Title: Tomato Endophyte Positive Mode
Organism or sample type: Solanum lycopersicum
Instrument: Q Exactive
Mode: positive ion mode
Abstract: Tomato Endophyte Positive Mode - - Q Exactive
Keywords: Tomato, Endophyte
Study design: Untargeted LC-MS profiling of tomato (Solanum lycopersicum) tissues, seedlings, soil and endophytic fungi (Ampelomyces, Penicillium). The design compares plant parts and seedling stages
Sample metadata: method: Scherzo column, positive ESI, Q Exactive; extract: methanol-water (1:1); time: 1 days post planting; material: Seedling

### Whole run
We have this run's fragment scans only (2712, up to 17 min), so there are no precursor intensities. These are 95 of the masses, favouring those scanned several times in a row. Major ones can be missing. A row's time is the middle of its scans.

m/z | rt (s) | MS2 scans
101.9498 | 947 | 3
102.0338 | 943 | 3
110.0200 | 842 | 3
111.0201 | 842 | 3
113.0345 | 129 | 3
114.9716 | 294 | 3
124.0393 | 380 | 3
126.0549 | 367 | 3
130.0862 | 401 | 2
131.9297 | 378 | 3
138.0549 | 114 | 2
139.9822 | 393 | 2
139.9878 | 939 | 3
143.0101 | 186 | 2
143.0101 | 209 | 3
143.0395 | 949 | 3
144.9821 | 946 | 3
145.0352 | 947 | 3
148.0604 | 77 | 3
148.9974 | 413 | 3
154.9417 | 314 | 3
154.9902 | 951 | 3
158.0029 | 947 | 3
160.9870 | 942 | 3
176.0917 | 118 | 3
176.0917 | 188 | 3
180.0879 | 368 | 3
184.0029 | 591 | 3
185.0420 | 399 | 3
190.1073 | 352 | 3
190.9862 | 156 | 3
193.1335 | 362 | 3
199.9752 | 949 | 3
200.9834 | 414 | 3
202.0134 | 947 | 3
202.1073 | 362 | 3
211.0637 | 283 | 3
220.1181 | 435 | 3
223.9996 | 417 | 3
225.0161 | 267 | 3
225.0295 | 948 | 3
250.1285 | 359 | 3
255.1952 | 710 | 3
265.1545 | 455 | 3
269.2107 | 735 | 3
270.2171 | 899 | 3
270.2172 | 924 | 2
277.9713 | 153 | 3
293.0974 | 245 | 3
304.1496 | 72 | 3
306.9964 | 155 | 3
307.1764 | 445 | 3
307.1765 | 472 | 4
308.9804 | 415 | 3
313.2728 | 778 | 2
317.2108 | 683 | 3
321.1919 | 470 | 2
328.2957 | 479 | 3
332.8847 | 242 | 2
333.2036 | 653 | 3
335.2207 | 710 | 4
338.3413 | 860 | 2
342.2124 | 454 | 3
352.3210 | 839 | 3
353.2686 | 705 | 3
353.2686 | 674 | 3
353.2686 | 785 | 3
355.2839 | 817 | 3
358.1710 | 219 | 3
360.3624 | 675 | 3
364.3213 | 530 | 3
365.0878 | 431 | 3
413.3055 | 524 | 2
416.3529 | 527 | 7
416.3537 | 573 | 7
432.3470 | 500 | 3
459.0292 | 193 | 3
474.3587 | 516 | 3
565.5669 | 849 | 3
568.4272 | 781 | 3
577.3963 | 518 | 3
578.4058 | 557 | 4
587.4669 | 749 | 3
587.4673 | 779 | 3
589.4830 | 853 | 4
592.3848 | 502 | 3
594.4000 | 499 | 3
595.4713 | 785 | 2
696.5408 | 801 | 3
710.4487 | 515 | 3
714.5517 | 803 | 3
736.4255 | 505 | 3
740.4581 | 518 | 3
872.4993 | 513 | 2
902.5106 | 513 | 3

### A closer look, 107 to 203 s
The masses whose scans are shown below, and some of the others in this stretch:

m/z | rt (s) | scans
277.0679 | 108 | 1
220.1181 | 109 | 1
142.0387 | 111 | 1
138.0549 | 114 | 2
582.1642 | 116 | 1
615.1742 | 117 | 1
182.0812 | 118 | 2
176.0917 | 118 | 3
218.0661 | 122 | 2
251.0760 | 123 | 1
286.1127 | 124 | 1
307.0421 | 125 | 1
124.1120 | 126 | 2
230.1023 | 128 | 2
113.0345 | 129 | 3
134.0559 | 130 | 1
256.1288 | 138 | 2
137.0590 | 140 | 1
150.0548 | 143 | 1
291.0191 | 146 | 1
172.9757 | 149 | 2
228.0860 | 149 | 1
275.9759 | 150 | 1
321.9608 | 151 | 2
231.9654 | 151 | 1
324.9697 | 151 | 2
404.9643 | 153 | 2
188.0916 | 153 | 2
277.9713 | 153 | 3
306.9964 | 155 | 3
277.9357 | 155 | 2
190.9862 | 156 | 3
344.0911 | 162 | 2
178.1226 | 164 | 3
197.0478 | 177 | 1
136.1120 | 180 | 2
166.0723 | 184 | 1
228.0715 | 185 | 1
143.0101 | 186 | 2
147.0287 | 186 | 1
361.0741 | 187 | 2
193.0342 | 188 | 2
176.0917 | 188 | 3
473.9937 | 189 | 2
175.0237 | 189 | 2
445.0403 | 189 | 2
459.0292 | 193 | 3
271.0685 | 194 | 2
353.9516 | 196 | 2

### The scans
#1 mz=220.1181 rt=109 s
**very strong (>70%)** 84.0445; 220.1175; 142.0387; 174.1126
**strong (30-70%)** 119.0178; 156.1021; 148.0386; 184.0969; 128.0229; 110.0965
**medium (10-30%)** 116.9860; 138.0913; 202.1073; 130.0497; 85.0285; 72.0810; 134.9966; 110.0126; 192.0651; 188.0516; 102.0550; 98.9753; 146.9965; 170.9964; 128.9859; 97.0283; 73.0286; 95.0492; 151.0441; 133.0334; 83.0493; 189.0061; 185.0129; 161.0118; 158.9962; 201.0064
C9H18NO5+; most likely C9H17NO5 as [M+H]+. No structure assigned.

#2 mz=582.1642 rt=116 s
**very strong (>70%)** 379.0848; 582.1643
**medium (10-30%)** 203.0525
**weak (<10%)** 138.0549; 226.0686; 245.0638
C20H33NNaO17+; most likely C20H33NO17 as [M+Na]+. No structure assigned. Estimated probability 0.99. Likely class: Organooxygen compounds.
Assigned peaks:
- 138.0549: C7H8NO2+
- 203.0525: C6H12NaO6+
- 226.0686: C8H13NNaO5+
- 379.0848: C12H20NaO12+
- 582.1643: C20H33NNaO17+ precursor

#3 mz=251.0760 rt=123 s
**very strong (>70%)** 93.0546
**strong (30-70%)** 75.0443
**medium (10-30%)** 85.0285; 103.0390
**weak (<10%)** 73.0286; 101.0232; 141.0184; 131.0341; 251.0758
Tentative composition C9H15O8+. Estimated probability 0.76.
Ranked candidates for C9H14O8 [M+H]+:
- O=C1OC(C(O)CO)C(OCC(O)CO)=C1O, p=0.19
- O=C1OC(C(O)CO)C(O)=C1OCC(O)CO, p=0.12
- O=C1OC(C(CO)OCC(O)CO)C(O)=C1O, p=0.05
- not listed, p=0.64
Assigned peaks:
- 73.0286: C3H5O2+ (C6H10O6 lost)
- 75.0443: C3H7O2+ (C6H8O6 lost)
- 85.0285: C4H5O2+ (C5H10O6 lost)
- 93.0546: C3H9O3+ (C6H6O5 lost)
- 103.0390: C4H7O3+ (C5H8O5 lost)
- 251.0758: C9H15O8+ precursor

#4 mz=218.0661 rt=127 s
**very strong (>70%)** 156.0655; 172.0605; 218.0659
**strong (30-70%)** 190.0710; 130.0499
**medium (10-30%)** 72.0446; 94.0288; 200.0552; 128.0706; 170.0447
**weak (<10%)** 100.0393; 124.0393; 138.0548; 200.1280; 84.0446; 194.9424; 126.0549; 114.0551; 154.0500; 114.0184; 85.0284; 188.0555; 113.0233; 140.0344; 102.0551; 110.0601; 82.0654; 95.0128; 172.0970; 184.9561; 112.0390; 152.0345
The ion is C8H12NO6+. Estimated probability 0.98.
Assigned peaks:
- 72.0446: C3H6NO+ (C5H6O5 lost)
- 84.0446: C4H6NO+ (C4H6O5 lost)
- 94.0288: C5H4NO+ (C3H8O5 lost)
- 100.0393: C4H6NO2+ (C4H6O4 lost)
- 114.0551: C5H8NO2+ (C3H4O4 lost)
- 124.0393: C6H6NO2+ (C2H6O4 lost)
- 126.0549: C6H8NO2+ (C2H4O4 lost)
- 128.0706: C6H10NO2+ (C2H2O4 lost)
- 130.0499: C5H8NO3+ (C3H4O3 lost)
- 138.0548: C7H8NO2+ (CH4O4 lost)
- 154.0500: C7H8NO3+ (CH2O2 + H2O lost)
- 156.0655: C7H10NO3+ (CH2O3 lost)
- 170.0447: C7H8NO4+ (CH4O2 lost)
- 172.0605: C7H10NO4+ (CH2O2 lost)
- 190.0710: C7H12NO5+ (CO lost)
- 200.0552: C8H10NO5+ (H2O lost)
- 218.0659: C8H12NO6+ precursor

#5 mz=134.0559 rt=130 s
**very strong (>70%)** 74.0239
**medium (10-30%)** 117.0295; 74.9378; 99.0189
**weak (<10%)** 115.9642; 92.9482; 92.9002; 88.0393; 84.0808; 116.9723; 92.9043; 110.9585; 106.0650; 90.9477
The ion is C3H8N3O3+. Estimated probability 1.00.
Assigned peaks:
- 74.0239: C2H4NO2+ (CH4N2O lost)
- 99.0189: C3H3N2O2+ (H2O + NH3 lost)
- 117.0295: C3H5N2O3+ (NH3 lost)

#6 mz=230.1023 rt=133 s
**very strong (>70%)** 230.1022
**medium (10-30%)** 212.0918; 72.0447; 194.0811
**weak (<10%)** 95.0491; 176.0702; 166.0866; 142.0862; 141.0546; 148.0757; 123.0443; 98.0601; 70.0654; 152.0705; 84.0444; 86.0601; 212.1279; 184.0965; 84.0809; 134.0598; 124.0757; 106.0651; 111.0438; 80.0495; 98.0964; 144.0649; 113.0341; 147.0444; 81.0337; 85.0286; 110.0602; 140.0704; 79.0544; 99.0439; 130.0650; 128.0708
The ion is C10H16NO5+. Estimated probability 0.99.
Assigned peaks:
- 70.0654: C4H8N+ (C6H8O5 lost)
- 72.0447: C3H6NO+ (C7H10O4 lost)
- 79.0544: C6H7+ (C4H9NO5 lost)
- 80.0495: C5H6N+ (C5H10O5 lost)
- 81.0337: C5H5O+ (C5H11NO4 lost)
- 84.0444: C4H6NO+ (C6H10O4 lost)
- 84.0809: C5H10N+ (C5H6O5 lost)
- 85.0286: C4H5O2+ (C6H11NO3 lost)
- 86.0601: C4H8NO+ (C6H8O4 lost)
- 95.0491: C6H7O+ (C4H9NO4 lost)
- 98.0601: C5H8NO+ (C5H8O4 lost)
- 98.0964: C6H12N+ (C4H4O5 lost)
- 99.0439: C5H7O2+ (C5H9NO3 lost)
- 106.0651: C7H8N+ (C3H8O5 lost)
- 110.0602: C6H8NO+ (C4H8O4 lost)
- 111.0438: C6H7O2+ (C4H9NO3 lost)
- 123.0443: C7H7O2+ (C3H9NO3 lost)
- 124.0757: C7H10NO+ (C3H6O4 lost)
- 128.0708: C6H10NO2+ (C4H6O3 lost)
- 130.0650: C9H8N+
- 134.0598: C8H8NO+
- 140.0704: C7H10NO2+ (C3H6O3 lost)
- 141.0546: C7H9O3+ (C3H7NO2 lost)
- 142.0862: C7H12NO2+ (C3H4O3 lost)
- 144.0649: C6H10NO3+ (C4H6O2 lost)
- 147.0444: C9H7O2+
- 148.0757: C9H10NO+
- 152.0705: C8H10NO2+ (C2H6O3 lost)
- 166.0866: C9H12NO2+ (CH2O2 + H2O lost)
- 176.0702: C10H10NO2+ (3 H2O lost)
- 184.0965: C9H14NO3+ (CH2O2 lost)
- 194.0811: C10H12NO3+ (2 H2O lost)
- 212.0918: C10H14NO4+ (H2O lost)
- 230.1022: C10H16NO5+ precursor

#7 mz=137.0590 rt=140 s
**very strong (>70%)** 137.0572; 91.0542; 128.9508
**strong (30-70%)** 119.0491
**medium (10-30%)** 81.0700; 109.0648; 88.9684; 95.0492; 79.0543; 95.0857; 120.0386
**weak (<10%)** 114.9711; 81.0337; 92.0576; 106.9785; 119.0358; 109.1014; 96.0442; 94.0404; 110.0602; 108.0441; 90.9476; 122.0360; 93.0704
Mass differences fit H2O to 119.0491, CO to 109.0648, C2H2O to 95.0492, CH2O2 to 91.0542. Fragments with one fitting formula: 109.0648 C7H9O+, 95.0492 C6H7O+, 91.0542 C7H7+, 81.0700 C6H9+, 81.0337 C5H5O+, 79.0543 C6H7+.

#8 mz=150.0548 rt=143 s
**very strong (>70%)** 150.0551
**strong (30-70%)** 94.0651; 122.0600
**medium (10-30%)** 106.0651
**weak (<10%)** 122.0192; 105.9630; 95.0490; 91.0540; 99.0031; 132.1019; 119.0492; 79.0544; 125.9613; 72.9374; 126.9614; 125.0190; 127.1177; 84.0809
The ion is C8H8NO2+. Estimated probability 1.00. Likely class: Pyridines and derivatives.
Assigned peaks:
- 79.0544: C6H7+ (C2HNO2 lost)
- 91.0540: C7H7+ (CHNO2 lost)
- 94.0651: C6H8N+ (C2O2 lost)
- 95.0490: C6H7O+ (C2HNO lost)
- 106.0651: C7H8N+ (CO2 lost)
- 122.0600: C7H8NO+ (CO lost)
- 150.0551: C8H8NO2+ precursor

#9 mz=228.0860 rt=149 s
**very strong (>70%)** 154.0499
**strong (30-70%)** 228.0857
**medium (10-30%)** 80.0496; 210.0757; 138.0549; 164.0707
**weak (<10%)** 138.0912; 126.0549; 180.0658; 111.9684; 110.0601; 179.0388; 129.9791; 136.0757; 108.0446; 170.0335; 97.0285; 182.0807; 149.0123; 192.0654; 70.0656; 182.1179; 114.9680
The ion is C10H14NO5+. Estimated probability 0.99.
Assigned peaks:
- 80.0496: C5H6N+ (C5H8O5 lost)
- 110.0601: C6H8NO+ (C4H6O4 lost)
- 126.0549: C6H8NO2+ (C4H6O3 lost)
- 136.0757: C8H10NO+ (C2H4O4 lost)
- 138.0549: C7H8NO2+ (C3H6O3 lost)
- 138.0912: C8H12NO+ (C2H2O4 lost)
- 154.0499: C7H8NO3+ (C3H6O2 lost)
- 164.0707: C9H10NO2+ (CH2O2 + H2O lost)
- 180.0658: C9H10NO3+ (CH4O2 lost)
- 210.0757: C10H12NO4+ (H2O lost)
- 228.0857: C10H14NO5+ precursor

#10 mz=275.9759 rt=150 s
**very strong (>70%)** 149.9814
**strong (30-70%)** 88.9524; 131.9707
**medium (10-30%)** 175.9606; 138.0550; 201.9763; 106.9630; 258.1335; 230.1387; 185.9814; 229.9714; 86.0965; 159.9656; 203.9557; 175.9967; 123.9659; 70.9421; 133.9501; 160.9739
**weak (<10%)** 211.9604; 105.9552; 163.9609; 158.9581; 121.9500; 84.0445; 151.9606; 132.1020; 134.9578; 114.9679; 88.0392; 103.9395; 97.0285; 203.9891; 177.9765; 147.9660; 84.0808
Likely inorganic or metal-containing ion. Estimated probability 0.80.

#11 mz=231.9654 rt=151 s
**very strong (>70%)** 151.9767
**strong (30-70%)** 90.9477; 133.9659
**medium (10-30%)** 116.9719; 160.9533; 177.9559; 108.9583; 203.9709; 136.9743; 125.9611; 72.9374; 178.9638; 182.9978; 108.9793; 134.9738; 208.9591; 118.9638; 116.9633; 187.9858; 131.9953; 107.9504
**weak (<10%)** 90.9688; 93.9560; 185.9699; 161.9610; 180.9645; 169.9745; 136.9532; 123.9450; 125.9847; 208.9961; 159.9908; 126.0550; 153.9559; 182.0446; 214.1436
Likely inorganic or metal-containing ion. Estimated probability 0.80.

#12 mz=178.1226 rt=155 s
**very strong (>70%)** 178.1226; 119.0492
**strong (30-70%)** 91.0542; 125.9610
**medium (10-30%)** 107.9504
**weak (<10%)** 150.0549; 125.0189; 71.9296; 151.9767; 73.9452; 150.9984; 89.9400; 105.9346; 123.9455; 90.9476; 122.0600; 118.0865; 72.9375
The ion is C11H16NO+. This scan alone may not settle the call. Estimated probability 0.98.
Assigned peaks:
- 91.0542: C7H7+ (C4H9NO lost)
- 119.0492: C8H7O+ (C3H9N lost)
- 178.1226: C11H16NO+ precursor

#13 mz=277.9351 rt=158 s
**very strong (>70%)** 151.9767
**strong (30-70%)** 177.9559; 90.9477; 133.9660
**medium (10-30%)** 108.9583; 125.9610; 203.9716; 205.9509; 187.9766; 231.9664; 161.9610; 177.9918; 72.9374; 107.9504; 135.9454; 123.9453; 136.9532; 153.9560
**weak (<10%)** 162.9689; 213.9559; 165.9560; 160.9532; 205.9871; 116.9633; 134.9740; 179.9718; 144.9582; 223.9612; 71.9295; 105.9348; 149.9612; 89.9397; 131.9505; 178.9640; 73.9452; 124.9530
Likely inorganic or metal-containing ion. Estimated probability 0.80.

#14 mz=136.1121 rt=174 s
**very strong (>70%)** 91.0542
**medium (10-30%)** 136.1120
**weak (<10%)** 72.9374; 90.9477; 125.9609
The ion is C9H14N+. Estimated probability 1.00. Likely class: Benzene and substituted derivatives.
Assigned peaks:
- 91.0542: C7H7+ (C2H7N lost)
- 136.1120: C9H14N+ precursor

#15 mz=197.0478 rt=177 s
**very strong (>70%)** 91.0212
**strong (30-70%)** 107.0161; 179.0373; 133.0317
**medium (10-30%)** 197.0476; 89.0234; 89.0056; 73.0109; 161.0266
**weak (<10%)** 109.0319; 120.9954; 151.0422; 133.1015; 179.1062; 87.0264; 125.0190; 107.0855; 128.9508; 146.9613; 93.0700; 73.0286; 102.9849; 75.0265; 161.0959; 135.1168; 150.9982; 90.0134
The ion is C6H13O5S+. Estimated probability 0.99.
Assigned peaks:
- 73.0109: C3H5S+ (C3H8O5 lost)
- 87.0264: C4H7S+ (C2H6O5 lost)
- 89.0056: C3H5OS+ (C3H8O4 lost)
- 89.0234: C3H5O3+ (C3H8O2S lost)
- 91.0212: C3H7OS+ (C3H6O4 lost)
- 107.0161: C3H7O2S+ (C3H6O3 lost)
- 109.0319: C3H9O2S+ (C3H4O3 lost)
- 120.9954: C3H5O3S+ (C3H8O2 lost)
- 133.0317: C5H9O2S+ (CH2O2 + H2O lost)
- 151.0422: C5H11O3S+ (CH2O2 lost)
- 161.0266: C6H9O3S+ (2 H2O lost)
- 179.0373: C6H11O4S+ (H2O lost)
- 197.0476: C6H13O5S+ precursor

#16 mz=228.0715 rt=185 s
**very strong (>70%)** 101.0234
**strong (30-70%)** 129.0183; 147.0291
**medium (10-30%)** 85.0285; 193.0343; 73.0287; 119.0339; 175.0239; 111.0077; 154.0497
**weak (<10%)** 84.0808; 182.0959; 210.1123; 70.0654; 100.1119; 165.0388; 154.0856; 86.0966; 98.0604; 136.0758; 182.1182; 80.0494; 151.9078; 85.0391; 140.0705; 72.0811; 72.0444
C6H14NO8+; most likely C6H10O8 as [M+NH4]+. No structure assigned. Estimated probability 0.99.
Ranked candidates for C6H10O8 [M+NH4]+:
- 5-formyloxy-2,3,4,5-tetrahydroxypentanoic acid, O=COC(O)C(O)C(O)C(O)C(=O)O, p=0.39
- Mucic acid, O=C(O)C(O)C(O)C(O)C(O)C(=O)O, p=0.08
- 3,4,5,5,6-pentahydroxyoxane-2-carboxylic acid, O=C(O)C1OC(O)C(O)(O)C(O)C1O, p=0.06
- 3,3,4,5,6-pentahydroxyoxane-2-carboxylic acid, O=C(O)C1OC(O)C(O)C(O)C1(O)O, p=0.03
- not listed, p=0.44
Assigned peaks:
- 73.0287: C3H5O2+ (C3H9NO6 lost)
- 85.0285: C4H5O2+
- 101.0234: C4H5O3+
- 111.0077: C5H3O3+
- 119.0339: C4H7O4+ (C2H7NO4 lost)
- 129.0183: C5H5O4+
- 147.0291: C5H7O5+
- 165.0388: C5H9O6+ (CH5NO2 lost)
- 175.0239: C6H7O6+ (2 H2O + NH3 lost)
- 193.0343: C6H9O7+ (H2O + NH3 lost)

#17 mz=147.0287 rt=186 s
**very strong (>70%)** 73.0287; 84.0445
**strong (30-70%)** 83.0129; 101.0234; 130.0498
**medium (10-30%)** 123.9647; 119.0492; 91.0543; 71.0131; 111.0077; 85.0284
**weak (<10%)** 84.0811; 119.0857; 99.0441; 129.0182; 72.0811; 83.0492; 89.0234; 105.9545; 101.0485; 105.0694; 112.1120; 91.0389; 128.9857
The ion is C5H7O5+. Possibly formed in the source. Estimated probability 0.91.
Assigned peaks:
- 71.0131: C3H3O2+ (C2H4O3 lost)
- 73.0287: C3H5O2+ (C2H2O3 lost)
- 83.0129: C4H3O2+ (CH2O2 + H2O lost)
- 85.0284: C4H5O2+ (CH2O3 lost)
- 89.0234: C3H5O3+ (C2H2O2 lost)
- 101.0234: C4H5O3+ (CH2O2 lost)
- 111.0077: C5H3O3+ (2 H2O lost)
- 129.0182: C5H5O4+ (H2O lost)

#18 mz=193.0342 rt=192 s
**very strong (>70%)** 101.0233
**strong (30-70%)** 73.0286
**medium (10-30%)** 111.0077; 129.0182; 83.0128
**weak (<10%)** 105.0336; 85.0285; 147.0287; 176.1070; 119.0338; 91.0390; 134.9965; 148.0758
Appears at about the same time as scan 16, and together they fit one molecule, C6H10O8, as [M+NH4]+ there and [M+H-H2O]+ here. So this ion is probably C6H9O7+.
Ranked candidates for C6H8O7 [M+H]+:
- Glucaro-1,4-lactone, O=C1OC(C(O)C(=O)O)C(O)C1O, p=0.30
- 3-hydroxypropane-1,1,3-tricarboxylic acid, O=C(O)C(O)CC(C(=O)O)C(=O)O, p=0.06
- Isocitric acid, O=C(O)CC(C(=O)O)C(O)C(=O)O, p=0.05
- galactaro-1,5-lactone, O=C1OC(C(=O)O)C(O)C(O)C1O, p=0.05
- not listed, p=0.54
Assigned peaks:
- 73.0286: C3H5O2+ (C3H4O5 lost)
- 83.0128: C4H3O2+ (C2H6O5 lost)
- 85.0285: C4H5O2+ (C2H4O5 lost)
- 101.0233: C4H5O3+ (C2H4O4 lost)
- 111.0077: C5H3O3+
- 129.0182: C5H5O4+ (CH2O2 + H2O lost)
- 147.0287: C5H7O5+ (CH2O2 lost)

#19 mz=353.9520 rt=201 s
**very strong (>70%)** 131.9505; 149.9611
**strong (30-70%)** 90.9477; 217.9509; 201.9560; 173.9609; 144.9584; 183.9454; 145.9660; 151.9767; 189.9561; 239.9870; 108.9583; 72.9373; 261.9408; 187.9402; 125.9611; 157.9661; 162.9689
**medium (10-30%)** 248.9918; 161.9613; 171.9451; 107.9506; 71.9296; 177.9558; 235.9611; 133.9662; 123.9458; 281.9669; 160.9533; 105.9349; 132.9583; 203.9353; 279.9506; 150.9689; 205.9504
Likely inorganic or metal-containing ion. Estimated probability 0.80.

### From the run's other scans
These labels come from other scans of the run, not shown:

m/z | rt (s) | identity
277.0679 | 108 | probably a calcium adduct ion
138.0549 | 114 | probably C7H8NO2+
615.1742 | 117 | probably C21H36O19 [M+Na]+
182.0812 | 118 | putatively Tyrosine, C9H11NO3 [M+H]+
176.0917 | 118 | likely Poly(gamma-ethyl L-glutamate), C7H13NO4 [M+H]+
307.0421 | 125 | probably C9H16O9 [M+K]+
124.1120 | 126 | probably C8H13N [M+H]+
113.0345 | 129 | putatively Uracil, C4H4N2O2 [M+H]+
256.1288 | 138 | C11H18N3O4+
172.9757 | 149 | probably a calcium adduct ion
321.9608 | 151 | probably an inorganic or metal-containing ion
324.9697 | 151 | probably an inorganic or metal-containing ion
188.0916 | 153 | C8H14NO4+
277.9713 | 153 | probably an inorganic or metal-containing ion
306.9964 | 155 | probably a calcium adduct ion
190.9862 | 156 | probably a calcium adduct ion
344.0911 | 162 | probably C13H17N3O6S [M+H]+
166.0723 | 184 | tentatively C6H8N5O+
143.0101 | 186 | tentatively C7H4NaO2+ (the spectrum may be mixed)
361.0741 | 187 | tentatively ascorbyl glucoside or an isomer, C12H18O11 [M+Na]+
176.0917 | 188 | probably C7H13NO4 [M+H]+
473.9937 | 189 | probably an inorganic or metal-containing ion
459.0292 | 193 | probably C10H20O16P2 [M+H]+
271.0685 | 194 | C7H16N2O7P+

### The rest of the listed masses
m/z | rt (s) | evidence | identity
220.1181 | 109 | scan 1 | probably C9H17NO5 [M+H]+
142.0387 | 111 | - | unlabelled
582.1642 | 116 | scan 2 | probably C20H33NO17 [M+Na]+
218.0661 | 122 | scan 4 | C8H12NO6+
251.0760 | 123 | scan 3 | tentatively C9H15O8+
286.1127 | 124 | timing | probably [M+NH4]+ of the molecule that gives 307.0421 (C9H16O9)
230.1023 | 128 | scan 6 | C10H16NO5+
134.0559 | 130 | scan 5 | C3H8N3O3+
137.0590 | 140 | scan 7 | unlabelled
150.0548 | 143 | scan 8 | C8H8NO2+
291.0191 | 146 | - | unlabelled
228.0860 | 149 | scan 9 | C10H14NO5+
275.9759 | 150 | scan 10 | probably an inorganic or metal-containing ion
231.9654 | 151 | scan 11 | probably an inorganic or metal-containing ion
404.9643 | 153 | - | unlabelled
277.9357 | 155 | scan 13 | probably an inorganic or metal-containing ion
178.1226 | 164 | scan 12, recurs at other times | probably C11H16NO+ (perhaps background, or a peak's tail)
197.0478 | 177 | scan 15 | C6H13O5S+
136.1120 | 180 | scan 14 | C9H14N+
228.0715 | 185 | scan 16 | probably C6H10O8 [M+NH4]+
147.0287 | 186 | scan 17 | C5H7O5+
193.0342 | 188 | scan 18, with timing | probably [M+H-H2O]+ of the molecule that gives 228.0715 (C6H10O8)
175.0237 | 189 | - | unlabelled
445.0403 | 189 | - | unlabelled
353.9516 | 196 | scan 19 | probably an inorganic or metal-containing ion

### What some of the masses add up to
- At 125 s, 2 masses probably come from one molecule, C9H16O9: 307.0421 [M+K]+ and 286.1127 [M+NH4]+.
- At 185 s, 2 masses probably come from one molecule, C6H10O8: 228.0715 [M+NH4]+ and 193.0342 [M+H-H2O]+.